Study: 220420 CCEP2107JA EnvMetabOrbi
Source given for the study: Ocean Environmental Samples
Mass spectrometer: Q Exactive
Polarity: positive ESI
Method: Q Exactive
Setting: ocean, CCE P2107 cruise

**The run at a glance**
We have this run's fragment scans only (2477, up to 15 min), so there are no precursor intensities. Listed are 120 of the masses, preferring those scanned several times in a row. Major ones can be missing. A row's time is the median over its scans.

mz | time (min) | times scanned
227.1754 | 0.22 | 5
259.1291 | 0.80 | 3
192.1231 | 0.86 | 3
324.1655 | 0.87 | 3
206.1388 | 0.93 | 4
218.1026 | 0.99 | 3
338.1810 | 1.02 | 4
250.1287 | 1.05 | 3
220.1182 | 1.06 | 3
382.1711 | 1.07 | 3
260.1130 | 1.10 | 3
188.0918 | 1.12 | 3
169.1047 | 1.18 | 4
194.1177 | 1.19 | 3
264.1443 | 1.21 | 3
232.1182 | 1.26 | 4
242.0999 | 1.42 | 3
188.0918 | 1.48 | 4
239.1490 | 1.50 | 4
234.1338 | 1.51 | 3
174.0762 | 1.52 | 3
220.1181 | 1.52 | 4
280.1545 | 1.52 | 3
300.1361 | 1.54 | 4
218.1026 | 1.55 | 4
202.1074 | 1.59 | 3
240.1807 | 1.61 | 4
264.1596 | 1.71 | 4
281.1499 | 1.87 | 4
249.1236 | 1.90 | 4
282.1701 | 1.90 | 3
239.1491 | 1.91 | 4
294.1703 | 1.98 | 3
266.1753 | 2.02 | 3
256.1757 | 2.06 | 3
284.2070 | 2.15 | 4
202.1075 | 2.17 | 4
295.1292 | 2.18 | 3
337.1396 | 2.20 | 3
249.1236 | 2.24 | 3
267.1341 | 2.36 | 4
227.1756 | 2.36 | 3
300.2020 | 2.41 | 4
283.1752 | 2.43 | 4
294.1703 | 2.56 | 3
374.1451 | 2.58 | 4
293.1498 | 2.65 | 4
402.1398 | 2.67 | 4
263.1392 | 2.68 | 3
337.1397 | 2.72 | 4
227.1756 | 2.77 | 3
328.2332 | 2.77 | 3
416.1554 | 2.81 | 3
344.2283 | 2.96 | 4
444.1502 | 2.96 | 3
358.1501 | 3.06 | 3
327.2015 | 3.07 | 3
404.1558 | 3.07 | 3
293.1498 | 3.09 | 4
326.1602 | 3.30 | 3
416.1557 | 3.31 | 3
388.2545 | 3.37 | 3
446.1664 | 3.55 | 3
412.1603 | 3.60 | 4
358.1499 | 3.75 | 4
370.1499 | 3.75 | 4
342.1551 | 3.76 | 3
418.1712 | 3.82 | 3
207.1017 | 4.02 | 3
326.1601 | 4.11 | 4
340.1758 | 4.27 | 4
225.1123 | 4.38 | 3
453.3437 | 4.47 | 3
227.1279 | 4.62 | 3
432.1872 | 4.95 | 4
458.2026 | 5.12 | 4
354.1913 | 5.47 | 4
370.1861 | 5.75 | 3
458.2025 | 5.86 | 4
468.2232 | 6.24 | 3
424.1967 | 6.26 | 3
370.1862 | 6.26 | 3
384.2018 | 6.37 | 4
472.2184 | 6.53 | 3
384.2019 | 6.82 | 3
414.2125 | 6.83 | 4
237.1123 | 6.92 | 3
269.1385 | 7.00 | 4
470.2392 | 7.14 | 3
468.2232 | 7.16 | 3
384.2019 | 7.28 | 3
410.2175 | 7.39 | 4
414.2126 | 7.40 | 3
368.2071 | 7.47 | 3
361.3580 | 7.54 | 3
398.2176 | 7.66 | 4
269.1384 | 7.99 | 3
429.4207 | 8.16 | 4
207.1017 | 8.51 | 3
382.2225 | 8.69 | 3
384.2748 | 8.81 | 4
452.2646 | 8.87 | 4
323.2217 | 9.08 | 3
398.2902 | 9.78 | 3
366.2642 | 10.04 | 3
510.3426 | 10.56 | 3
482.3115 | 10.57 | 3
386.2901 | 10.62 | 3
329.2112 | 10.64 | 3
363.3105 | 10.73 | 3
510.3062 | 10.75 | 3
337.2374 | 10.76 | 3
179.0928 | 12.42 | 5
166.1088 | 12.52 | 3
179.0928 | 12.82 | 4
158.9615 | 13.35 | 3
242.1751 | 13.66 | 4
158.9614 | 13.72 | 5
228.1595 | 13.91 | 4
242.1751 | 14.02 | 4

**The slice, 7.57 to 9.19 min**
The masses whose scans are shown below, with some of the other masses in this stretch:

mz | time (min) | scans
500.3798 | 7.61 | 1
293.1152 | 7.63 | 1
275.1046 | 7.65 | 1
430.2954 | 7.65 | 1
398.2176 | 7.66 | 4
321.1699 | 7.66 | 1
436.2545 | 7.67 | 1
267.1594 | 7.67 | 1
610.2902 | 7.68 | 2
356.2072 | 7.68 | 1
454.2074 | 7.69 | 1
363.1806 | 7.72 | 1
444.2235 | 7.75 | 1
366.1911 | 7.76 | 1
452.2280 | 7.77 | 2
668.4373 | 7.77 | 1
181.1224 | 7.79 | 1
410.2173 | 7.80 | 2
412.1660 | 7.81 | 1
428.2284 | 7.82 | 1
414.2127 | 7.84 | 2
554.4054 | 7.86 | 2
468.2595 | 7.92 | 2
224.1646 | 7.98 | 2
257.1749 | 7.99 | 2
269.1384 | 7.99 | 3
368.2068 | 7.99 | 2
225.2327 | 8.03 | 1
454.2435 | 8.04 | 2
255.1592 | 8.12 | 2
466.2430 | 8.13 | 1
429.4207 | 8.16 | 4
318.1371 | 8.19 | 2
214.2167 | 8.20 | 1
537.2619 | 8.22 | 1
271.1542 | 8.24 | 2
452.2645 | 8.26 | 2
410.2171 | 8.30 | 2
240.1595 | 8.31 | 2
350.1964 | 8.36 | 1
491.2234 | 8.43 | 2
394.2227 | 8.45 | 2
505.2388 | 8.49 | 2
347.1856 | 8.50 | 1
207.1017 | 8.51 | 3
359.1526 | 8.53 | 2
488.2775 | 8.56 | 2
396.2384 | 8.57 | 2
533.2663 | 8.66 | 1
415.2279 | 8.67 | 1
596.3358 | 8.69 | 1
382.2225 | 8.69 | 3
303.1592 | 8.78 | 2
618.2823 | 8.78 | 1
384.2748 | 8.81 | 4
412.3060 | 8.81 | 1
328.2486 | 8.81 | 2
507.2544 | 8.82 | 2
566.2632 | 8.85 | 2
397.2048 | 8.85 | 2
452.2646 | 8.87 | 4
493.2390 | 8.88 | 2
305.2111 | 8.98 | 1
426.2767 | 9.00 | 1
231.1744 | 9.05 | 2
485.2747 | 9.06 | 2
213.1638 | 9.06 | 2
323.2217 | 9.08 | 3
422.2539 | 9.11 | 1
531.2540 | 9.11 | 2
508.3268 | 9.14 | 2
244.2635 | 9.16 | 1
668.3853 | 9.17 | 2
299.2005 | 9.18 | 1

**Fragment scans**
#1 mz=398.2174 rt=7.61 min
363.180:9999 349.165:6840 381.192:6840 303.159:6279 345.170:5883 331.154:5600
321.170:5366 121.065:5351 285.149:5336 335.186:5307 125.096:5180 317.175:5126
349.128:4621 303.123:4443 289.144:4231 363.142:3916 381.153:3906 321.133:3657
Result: C20H32NO7+; most likely C20H28O7 as [M+NH4]+. No structure assigned. (p = 0.96).
Peaks: 381.192 C20H29O7+ (NH3 lost); 363.180 C20H27O6+ (H2O + NH3 lost); 349.165 C19H25O6+; 345.170 C20H25O5+ (2 H2O + NH3 lost); 335.186 C19H27O5+ (CH5NO2 lost); 331.154 C19H23O5+; 321.170 C18H25O5+ (C2H7NO2 lost); 321.133 C17H21O6+; 317.175 C19H25O4+; 303.159 C18H23O4+; 303.123 C17H19O5+; 289.144 C17H21O4+; 285.149 C18H21O3+; 125.096 C8H13O+; 121.065 C8H9O+

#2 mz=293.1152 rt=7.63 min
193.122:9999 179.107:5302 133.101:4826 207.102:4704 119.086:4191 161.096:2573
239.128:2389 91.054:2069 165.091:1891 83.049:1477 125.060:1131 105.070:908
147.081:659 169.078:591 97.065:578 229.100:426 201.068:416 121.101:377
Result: Best ion formula, uncertain: C13H22ClO5+. (p = 0.75).
Peaks: 239.128 C13H19O4+; 207.102 C12H15O3+; 201.068 C10H14ClO2+ (C3H8O3 lost); 193.122 C12H17O2+; 179.107 C11H15O2+; 169.078 C10H14Cl+; 165.091 C10H13O2+; 161.096 C11H13O+; 147.081 C10H11O+; 125.060 C7H9O2+; 119.086 C9H11+; 105.070 C8H9+; 97.065 C6H9O+; 91.054 C7H7+; 83.049 C5H7O+

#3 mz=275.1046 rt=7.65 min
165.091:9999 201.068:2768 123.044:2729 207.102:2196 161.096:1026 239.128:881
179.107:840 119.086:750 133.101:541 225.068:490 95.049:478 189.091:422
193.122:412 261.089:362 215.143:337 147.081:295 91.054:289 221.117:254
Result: C13H20ClO4+; most likely C13H19ClO4 as [M+H]+. No structure assigned. (p = 0.85).
Peaks: 239.128 C13H19O4+ (HCl lost); 225.068 C12H14ClO2+; 207.102 C12H15O3+; 201.068 C10H14ClO2+ (C3H6O2 lost); 193.122 C12H17O2+ (CH3ClO2 lost); 189.091 C12H13O2+; 179.107 C11H15O2+ (C2H5ClO2 lost); 165.091 C10H13O2+; 161.096 C11H13O+; 123.044 C7H7O2+; 119.086 C9H11+; 95.049 C6H7O+

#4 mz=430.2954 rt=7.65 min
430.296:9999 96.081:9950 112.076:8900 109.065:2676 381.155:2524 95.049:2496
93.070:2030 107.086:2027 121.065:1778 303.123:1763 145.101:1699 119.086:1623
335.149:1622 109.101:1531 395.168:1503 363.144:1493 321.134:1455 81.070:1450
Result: Composition C26H40NO4+; not identified further. (p = 1.00). Likely class: Prenol lipids.
Peaks: 430.296 precursor; 145.101 C11H13+; 121.065 C8H9O+; 119.086 C9H11+; 112.076 C6H10NO+; 109.101 C8H13+; 109.065 C7H9O+; 107.086 C8H11+; 96.081 C6H10N+; 95.049 C6H7O+; 93.070 C7H9+; 81.070 C6H9+

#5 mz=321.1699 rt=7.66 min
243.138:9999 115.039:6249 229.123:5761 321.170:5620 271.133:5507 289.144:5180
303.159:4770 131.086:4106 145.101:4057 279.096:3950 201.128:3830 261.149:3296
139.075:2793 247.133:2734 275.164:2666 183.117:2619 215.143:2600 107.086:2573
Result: Composition C18H25O5+; not identified further. (p = 1.00).
Peaks: 321.170 precursor; 303.159 C18H23O4+ (H2O lost); 289.144 C17H21O4+ (CH4O lost); 275.164 C17H23O3+ (CH2O2 lost); 271.133 C17H19O3+; 261.149 C16H21O3+ (C2H4O2 lost); 247.133 C15H19O3+ (C3H6O2 lost); 243.138 C16H19O2+ (C2H6O3 lost); 229.123 C15H17O2+ (C3H8O3 lost); 215.143 C15H19O+; 201.128 C14H17O+; 183.117 C14H15+; 145.101 C11H13+; 139.075 C8H11O2+; 115.039 C5H7O3+; 107.086 C8H11+

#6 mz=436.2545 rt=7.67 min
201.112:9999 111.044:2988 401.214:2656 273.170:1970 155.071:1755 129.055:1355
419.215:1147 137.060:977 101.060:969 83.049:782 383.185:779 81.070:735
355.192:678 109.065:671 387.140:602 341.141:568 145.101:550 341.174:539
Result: [M+NH4]+ of C20H34O9; a weak lead is (AA-BD)2 linear, O=C(O)CCCCC(=O)OCCCCOC(=O)CCCCC(=O)OCCCCO or something close to it. (p = 0.67).
Peaks: 273.170 C14H25O5+; 201.112 C10H17O4+; 155.071 C8H11O3+; 145.101 C11H13+; 137.060 C8H9O2+; 129.055 C6H9O3+; 111.044 C6H7O2+; 109.065 C7H9O+; 101.060 C5H9O2+; 83.049 C5H7O+; 81.070 C6H9+
Ranked candidates for C20H34O9 [M+NH4]+: (AA-BD)2 linear, O=C(O)CCCCC(=O)OCCCCOC(=O)CCCCC(=O)OCCCCO: 11%; O=C(O)CCCCC(=O)OCCCCOCCCCOC(=O)CCCCC(=O)O (in silico): 3%; not listed: 86%

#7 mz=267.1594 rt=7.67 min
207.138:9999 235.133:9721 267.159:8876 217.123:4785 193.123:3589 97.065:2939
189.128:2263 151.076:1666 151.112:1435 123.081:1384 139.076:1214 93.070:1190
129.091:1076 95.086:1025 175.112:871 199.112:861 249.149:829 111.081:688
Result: Composition C15H23O4+; not identified further. (p = 1.00).
Peaks: 267.159 precursor; 249.149 C15H21O3+ (H2O lost); 235.133 C14H19O3+ (CH4O lost); 217.123 C14H17O2+; 207.138 C13H19O2+ (C2H4O2 lost); 199.112 C14H15O+; 193.123 C12H17O2+ (C3H6O2 lost); 189.128 C13H17O+ (C2H6O3 lost); 175.112 C12H15O+ (C3H8O3 lost); 151.112 C10H15O+; 151.076 C9H11O2+; 139.076 C8H11O2+; 129.091 C7H13O2+; 123.081 C8H11O+; 111.081 C7H11O+; 97.065 C6H9O+; 95.086 C7H11+; 93.070 C7H9+

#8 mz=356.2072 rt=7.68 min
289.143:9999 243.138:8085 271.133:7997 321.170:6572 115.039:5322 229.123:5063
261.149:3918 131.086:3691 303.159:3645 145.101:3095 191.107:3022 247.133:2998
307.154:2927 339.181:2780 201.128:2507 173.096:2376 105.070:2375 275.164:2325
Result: C18H30NO6+; most likely C18H26O6 as [M+NH4]+. No structure assigned. (p = 0.99).
Peaks: 339.181 C18H27O6+ (NH3 lost); 321.170 C18H25O5+ (H2O + NH3 lost); 307.154 C17H23O5+; 303.159 C18H23O4+ (2 H2O + NH3 lost); 289.143 C17H21O4+; 275.164 C17H23O3+; 271.133 C17H19O3+; 261.149 C16H21O3+; 247.133 C15H19O3+; 243.138 C16H19O2+; 229.123 C15H17O2+; 191.107 C12H15O2+; 173.096 C12H13O+; 145.101 C11H13+; 115.039 C5H7O3+; 105.070 C8H9+

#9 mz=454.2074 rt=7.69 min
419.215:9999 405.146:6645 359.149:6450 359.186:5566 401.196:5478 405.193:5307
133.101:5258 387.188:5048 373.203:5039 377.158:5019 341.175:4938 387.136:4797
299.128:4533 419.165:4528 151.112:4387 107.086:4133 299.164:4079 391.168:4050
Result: C22H32NO9+; most likely C22H28O9 as [M+NH4]+. No structure assigned. (p = 0.92).
Peaks: 359.186 C21H27O5+ (CH5NO4 lost); 359.149 C20H23O6+; 341.175 C21H25O4+; 299.164 C19H23O3+; 151.112 C10H15O+; 107.086 C8H11+

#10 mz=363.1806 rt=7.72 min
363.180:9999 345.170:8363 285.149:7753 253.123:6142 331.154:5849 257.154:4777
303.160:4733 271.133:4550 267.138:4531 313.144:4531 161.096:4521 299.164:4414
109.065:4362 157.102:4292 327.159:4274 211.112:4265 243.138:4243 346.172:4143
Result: Comes out with scan 1, and the two masses fit one molecule, C20H28O7, as [M+NH4]+ there and [M+H-H2O]+ here. The ion is then C20H27O6+.
Peaks: 363.180 precursor; 345.170 C20H25O5+ (H2O lost); 331.154 C19H23O5+ (CH4O lost); 327.159 C20H23O4+ (2 H2O lost); 313.144 C19H21O4+; 303.160 C18H23O4+ (C2H4O2 lost); 299.164 C19H23O3+ (CH2O2 + H2O lost); 285.149 C18H21O3+ (C2H6O3 lost); 271.133 C17H19O3+ (C3H8O3 lost); 267.138 C18H19O2+; 257.154 C17H21O2+; 253.123 C17H17O2+; 243.138 C16H19O2+; 211.112 C15H15O+; 161.096 C11H13O+; 157.102 C12H13+; 109.065 C7H9O+

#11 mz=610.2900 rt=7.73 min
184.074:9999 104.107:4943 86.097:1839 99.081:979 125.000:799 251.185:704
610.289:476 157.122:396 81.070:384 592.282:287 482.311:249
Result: Ranked ion formulas (unconfirmed): C27H50NO10P2+, score 0.56; C32H46NNaO7P+, score 0.16. Top candidate: [M+H]+ of C27H49NO10P2. If C27H50NO10P2+: peaks explained: 251.185 C12H27O5+, 184.074 C5H15NO4P+, 125.000 C2H6O4P+, 104.107 C5H14NO+, 99.081 C6H11O+, 86.097 C5H12N+.

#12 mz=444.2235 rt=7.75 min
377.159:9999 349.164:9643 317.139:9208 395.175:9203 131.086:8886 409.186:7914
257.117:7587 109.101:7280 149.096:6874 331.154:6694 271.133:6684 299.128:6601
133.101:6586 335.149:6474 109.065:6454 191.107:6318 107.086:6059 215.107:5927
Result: C21H34NO9+; most likely C21H30O9 as [M+NH4]+. No structure assigned. (p = 0.95).
Peaks: 409.186 C21H29O8+ (H2O + NH3 lost); 377.159 C20H25O7+; 349.164 C19H25O6+; 335.149 C18H23O6+; 331.154 C19H23O5+; 317.139 C18H21O5+; 299.128 C18H19O4+; 215.107 C14H15O2+; 191.107 C12H15O2+; 149.096 C10H13O+; 109.101 C8H13+; 109.065 C7H9O+; 107.086 C8H11+

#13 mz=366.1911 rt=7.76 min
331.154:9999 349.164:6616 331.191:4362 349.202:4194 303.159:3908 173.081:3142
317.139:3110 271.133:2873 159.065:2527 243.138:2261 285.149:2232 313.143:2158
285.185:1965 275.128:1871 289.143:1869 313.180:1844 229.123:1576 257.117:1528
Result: C19H28NO6+; most likely C19H24O6 as [M+NH4]+. No structure assigned. (p = 1.00).
Peaks: 349.164 C19H25O6+ (NH3 lost); 331.154 C19H23O5+ (H2O + NH3 lost); 317.139 C18H21O5+; 313.143 C19H21O4+ (2 H2O + NH3 lost); 303.159 C18H23O4+ (CH5NO2 lost); 289.143 C17H21O4+ (C2H7NO2 lost); 285.149 C18H21O3+; 275.128 C16H19O4+ (C3H9NO2 lost); 271.133 C17H19O3+; 257.117 C16H17O3+; 243.138 C16H19O2+; 229.123 C15H17O2+; 173.081 C8H13O4+; 159.065 C7H11O4+

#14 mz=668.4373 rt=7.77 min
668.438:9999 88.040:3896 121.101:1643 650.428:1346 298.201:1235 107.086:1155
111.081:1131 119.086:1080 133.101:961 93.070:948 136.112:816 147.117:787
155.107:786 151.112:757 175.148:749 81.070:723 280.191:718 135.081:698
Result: Composition C36H62NO10+; not identified further. (p = 0.99).
Peaks: 668.438 precursor; 650.428 C36H60NO9+ (H2O lost); 298.201 C16H28NO4+; 280.191 C16H26NO3+; 175.148 C13H19+; 155.107 C9H15O2+; 151.112 C10H15O+; 147.117 C11H15+; 136.112 C9H14N+; 135.081 C9H11O+; 121.101 C9H13+; 119.086 C9H11+; 111.081 C7H11O+; 107.086 C8H11+; 93.070 C7H9+; 88.040 C3H6NO2+; 81.070 C6H9+

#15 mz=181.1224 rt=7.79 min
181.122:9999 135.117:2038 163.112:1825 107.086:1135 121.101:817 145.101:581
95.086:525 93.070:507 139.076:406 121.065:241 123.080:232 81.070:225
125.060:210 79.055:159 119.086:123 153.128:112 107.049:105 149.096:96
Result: [M+H]+, C11H16O2, CC1(C)CCCC2(C)OC(=O)C=C12, Dihydroactinidiolide [level 2]. Compound class: Organoheterocyclic compounds / Benzofurans.
Peaks: 181.122 precursor; 163.112 C11H15O+ (H2O lost); 153.128 C10H17O+ (CO lost); 145.101 C11H13+ (2 H2O lost); 139.076 C8H11O2+ (C3H6 lost); 135.117 C10H15+ (CH2O2 lost); 125.060 C7H9O2+ (C4H8 lost); 123.080 C8H11O+ (C3H6O lost); 121.101 C9H13+ (C2H4O2 lost); 121.065 C8H9O+ (C3H8O lost); 119.086 C9H11+ (C2H6O2 lost); 107.086 C8H11+ (C3H6O2 lost); 107.049 C7H7O+ (C4H10O lost); 95.086 C7H11+ (C4H6O2 lost); 93.070 C7H9+ (C4H8O2 lost); 81.070 C6H9+; 79.055 C6H7+

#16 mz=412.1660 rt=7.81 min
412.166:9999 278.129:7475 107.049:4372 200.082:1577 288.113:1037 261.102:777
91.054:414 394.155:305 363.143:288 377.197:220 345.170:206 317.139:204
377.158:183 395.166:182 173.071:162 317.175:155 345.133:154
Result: Coelenteramide, C25H21N3O3, [M+H]+, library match (level 2). SMILES O=C(Cc1ccc(O)cc1)Nc1ncc(-c2ccc(O)cc2)nc1Cc1ccccc1. Compound class: Benzenoids > Benzene and substituted derivatives.
Peaks: 412.166 precursor; 394.155 C25H20N3O2+ (H2O lost); 288.113 C18H14N3O+; 278.129 C17H16N3O+; 261.102 C17H13N2O+; 200.082 C11H10N3O+; 107.049 C7H7O+ hydroxybenzyl; 91.054 C7H7+ benzyl/tropylium

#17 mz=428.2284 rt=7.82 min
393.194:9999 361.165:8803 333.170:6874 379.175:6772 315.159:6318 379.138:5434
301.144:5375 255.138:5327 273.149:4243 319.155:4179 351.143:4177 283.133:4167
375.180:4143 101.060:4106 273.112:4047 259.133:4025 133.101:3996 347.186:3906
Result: C21H34NO8+; most likely C21H30O8 as [M+NH4]+. No structure assigned. (p = 0.95).
Peaks: 379.175 C20H27O7+; 375.180 C21H27O6+ (2 H2O + NH3 lost); 361.165 C20H25O6+; 347.186 C20H27O5+; 333.170 C19H25O5+; 319.155 C18H23O5+; 315.159 C19H23O4+; 301.144 C18H21O4+; 283.133 C18H19O3+; 101.060 C5H9O2+

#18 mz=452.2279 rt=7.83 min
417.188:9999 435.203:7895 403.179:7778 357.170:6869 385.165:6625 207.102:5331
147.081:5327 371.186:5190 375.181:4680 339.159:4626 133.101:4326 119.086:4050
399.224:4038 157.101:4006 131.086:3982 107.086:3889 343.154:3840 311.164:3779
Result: C23H34NO8+; most likely C23H30O8 as [M+NH4]+. No structure assigned. (p = 0.94).
Peaks: 385.165 C22H25O6+; 375.181 C21H27O6+ (C2H7NO2 lost); 371.186 C22H27O5+; 357.170 C21H25O5+; 343.154 C20H23O5+; 339.159 C21H23O4+; 311.164 C20H23O3+; 207.102 C12H15O3+; 157.101 C12H13+; 147.081 C10H11O+; 119.086 C9H11+; 107.086 C8H11+

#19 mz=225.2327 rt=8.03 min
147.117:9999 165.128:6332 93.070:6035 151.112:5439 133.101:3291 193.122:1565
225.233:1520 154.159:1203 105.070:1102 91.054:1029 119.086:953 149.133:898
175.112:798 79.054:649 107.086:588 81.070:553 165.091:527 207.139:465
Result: Best ion formula, uncertain: C14H29N2+. Much of the strong signal is not assigned to this ion.

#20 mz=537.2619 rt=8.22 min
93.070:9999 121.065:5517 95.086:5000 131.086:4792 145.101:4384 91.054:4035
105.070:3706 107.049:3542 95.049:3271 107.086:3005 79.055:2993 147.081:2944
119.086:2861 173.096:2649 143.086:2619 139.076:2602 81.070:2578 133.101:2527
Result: Ranked ion formulas (unconfirmed): C28H42O8P+, score 0.21. Fragments with one fitting formula: 173.096 C12H13O+, 145.101 C11H13+, 143.086 C11H11+, 139.076 C8H11O2+, 121.065 C8H9O+, 119.086 C9H11+, 107.086 C8H11+, 107.049 C7H7O+, 105.070 C8H9+, 95.086 C7H11+, 95.049 C6H7O+, 93.070 C7H9+, 91.054 C7H7+, 81.070 C6H9+, 79.055 C6H7+.

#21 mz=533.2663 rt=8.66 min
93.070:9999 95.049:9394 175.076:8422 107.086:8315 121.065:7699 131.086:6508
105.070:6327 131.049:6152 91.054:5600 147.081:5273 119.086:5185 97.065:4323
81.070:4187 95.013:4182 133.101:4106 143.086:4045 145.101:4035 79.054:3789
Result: Ranked ion formulas (unconfirmed): C29H42O7P+, score 0.46. Fragments with one fitting formula: 145.101 C11H13+, 143.086 C11H11+, 121.065 C8H9O+, 119.086 C9H11+, 107.086 C8H11+, 105.070 C8H9+, 97.065 C6H9O+, 95.049 C6H7O+, 95.013 C5H3O2+, 93.070 C7H9+, 91.054 C7H7+, 81.070 C6H9+, 79.054 C6H7+.

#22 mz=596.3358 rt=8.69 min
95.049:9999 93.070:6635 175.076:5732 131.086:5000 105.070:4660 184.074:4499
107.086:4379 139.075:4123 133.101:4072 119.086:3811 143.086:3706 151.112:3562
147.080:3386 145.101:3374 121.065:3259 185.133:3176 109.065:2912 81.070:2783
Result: Ranked ion formulas (unconfirmed): C31H51NO8P+, score 0.24. Fragments with one fitting formula: 151.112 C10H15O+, 145.101 C11H13+, 143.086 C11H11+, 139.075 C8H11O2+, 121.065 C8H9O+, 119.086 C9H11+, 109.065 C7H9O+, 107.086 C8H11+, 105.070 C8H9+, 95.049 C6H7O+, 93.070 C7H9+, 81.070 C6H9+.

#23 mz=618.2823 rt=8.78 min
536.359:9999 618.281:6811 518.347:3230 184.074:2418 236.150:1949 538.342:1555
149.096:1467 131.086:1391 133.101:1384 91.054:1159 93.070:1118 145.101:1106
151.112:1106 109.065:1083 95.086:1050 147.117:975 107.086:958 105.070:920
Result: Fragments with one fitting formula: 151.112 C10H15O+, 149.096 C10H13O+, 147.117 C11H15+, 145.101 C11H13+, 109.065 C7H9O+, 107.086 C8H11+, 105.070 C8H9+, 95.086 C7H11+, 93.070 C7H9+, 91.054 C7H7+.

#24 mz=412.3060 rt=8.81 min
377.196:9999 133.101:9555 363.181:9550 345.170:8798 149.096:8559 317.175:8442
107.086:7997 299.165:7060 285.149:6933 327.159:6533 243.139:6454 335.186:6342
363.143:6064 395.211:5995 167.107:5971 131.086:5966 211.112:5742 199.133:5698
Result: Best ion formula, uncertain: C23H42NO5+. Much of the strong signal is not assigned to this ion.

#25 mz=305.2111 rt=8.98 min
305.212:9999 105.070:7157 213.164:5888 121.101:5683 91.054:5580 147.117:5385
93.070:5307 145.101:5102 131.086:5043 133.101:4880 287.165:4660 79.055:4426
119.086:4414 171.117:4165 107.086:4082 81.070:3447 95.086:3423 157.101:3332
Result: Tentatively the lipid MG 16:4 (C19H30O4, [M+H-H2O]+). (p = 0.62).
Peaks: 305.212 precursor; 213.164 C16H21+ (C3H8O3 lost); 171.117 C13H15+; 157.101 C12H13+; 147.117 C11H15+; 145.101 C11H13+; 121.101 C9H13+; 119.086 C9H11+; 107.086 C8H11+; 105.070 C8H9+; 95.086 C7H11+; 93.070 C7H9+; 91.054 C7H7+; 81.070 C6H9+; 79.055 C6H7+

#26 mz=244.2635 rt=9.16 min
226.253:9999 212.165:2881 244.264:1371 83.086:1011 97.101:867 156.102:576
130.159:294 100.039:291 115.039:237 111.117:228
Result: C15H34NO+; most likely C15H33NO as [M+H]+. No structure assigned. (p = 0.97).
Peaks: 244.264 precursor; 226.253 C15H32N+ (H2O lost); 97.101 C7H13+; 83.086 C6H11+
Ranked candidates for C15H33NO [M+H]+: 1-aminopentadecan-2-ol, CCCCCCCCCCCCCC(O)CN: 6%; not listed: 94%

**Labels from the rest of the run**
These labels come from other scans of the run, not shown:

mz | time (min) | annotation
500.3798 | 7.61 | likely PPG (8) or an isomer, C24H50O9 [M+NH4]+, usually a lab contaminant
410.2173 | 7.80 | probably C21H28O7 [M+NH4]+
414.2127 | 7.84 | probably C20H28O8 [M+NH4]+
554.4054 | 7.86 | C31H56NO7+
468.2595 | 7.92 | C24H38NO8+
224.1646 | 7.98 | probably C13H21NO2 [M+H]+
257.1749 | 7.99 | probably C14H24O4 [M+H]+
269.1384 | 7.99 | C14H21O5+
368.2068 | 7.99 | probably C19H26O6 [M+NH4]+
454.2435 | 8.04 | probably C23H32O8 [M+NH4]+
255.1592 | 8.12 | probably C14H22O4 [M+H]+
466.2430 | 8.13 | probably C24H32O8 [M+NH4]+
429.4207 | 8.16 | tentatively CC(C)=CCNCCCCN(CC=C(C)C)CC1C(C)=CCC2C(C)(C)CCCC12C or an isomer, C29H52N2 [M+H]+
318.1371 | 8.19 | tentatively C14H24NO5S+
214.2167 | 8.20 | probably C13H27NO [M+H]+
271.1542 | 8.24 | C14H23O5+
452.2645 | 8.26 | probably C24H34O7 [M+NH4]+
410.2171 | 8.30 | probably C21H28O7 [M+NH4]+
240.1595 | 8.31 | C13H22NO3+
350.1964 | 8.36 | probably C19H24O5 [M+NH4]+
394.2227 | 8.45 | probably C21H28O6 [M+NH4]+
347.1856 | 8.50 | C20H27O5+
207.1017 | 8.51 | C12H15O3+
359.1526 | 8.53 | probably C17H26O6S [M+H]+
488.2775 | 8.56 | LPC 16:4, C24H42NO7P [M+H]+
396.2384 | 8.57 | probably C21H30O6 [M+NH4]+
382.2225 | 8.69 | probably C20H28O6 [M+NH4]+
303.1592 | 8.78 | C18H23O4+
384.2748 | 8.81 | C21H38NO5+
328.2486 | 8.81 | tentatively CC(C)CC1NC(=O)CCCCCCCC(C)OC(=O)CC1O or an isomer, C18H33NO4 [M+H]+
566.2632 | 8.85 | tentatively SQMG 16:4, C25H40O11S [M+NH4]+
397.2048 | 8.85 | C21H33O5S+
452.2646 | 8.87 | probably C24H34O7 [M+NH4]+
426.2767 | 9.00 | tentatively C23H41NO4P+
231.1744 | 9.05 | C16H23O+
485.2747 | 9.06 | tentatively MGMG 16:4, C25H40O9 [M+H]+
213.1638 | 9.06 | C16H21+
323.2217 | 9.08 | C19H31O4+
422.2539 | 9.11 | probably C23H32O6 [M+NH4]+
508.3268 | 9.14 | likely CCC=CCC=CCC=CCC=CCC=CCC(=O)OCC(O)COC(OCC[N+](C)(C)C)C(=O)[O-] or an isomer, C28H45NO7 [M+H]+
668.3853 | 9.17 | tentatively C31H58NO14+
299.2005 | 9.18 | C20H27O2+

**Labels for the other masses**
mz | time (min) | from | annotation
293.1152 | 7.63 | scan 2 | tentatively C13H22ClO5+
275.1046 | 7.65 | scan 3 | probably C13H19ClO4 [M+H]+
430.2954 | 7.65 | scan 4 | C26H40NO4+
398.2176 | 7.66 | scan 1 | probably C20H28O7 [M+NH4]+
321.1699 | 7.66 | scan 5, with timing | probably [M+H-H2O]+ of the molecule that gives 356.2072 (C18H26O6)
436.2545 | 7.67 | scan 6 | tentatively (AA-BD)2 linear or an isomer, C20H34O9 [M+NH4]+, usually a lab contaminant
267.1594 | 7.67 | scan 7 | C15H23O4+
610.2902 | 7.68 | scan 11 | unassigned
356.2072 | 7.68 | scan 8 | probably C18H26O6 [M+NH4]+
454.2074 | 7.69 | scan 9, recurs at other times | probably C22H28O9 [M+NH4]+ (perhaps background, or a peak's tail)
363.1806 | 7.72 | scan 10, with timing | probably [M+H-H2O]+ of the molecule that gives 398.2176 (C20H28O7)
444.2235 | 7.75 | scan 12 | probably C21H30O9 [M+NH4]+
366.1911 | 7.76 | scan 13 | probably C19H24O6 [M+NH4]+
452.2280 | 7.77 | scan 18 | probably C23H30O8 [M+NH4]+
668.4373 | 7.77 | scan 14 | C36H62NO10+
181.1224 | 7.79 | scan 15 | putatively Dihydroactinidiolide, C11H16O2 [M+H]+
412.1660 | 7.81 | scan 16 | putatively Coelenteramide, C25H21N3O3 [M+H]+
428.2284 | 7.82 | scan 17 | probably C21H30O8 [M+NH4]+
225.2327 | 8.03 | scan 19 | tentatively C14H29N2+ (the spectrum may be mixed)
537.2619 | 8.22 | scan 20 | unassigned
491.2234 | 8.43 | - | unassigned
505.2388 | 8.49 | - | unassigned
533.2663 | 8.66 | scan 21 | unassigned
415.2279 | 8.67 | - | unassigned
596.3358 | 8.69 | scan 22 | unassigned
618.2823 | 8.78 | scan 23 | unassigned
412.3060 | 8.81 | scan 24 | tentatively C23H42NO5+ (the spectrum may be mixed)
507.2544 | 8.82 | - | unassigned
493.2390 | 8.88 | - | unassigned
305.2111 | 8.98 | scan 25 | tentatively MG 16:4, C19H30O4 [M+H-H2O]+
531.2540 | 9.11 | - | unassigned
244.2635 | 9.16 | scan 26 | probably C15H33NO [M+H]+

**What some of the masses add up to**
- At 7.66 min, 2 masses probably come from one molecule, C20H28O7: 398.2176 [M+NH4]+ and 363.1806 [M+H-H2O]+.
- At 7.68 min, 2 masses probably come from one molecule, C18H26O6: 356.2072 [M+NH4]+ and 321.1699 [M+H-H2O]+.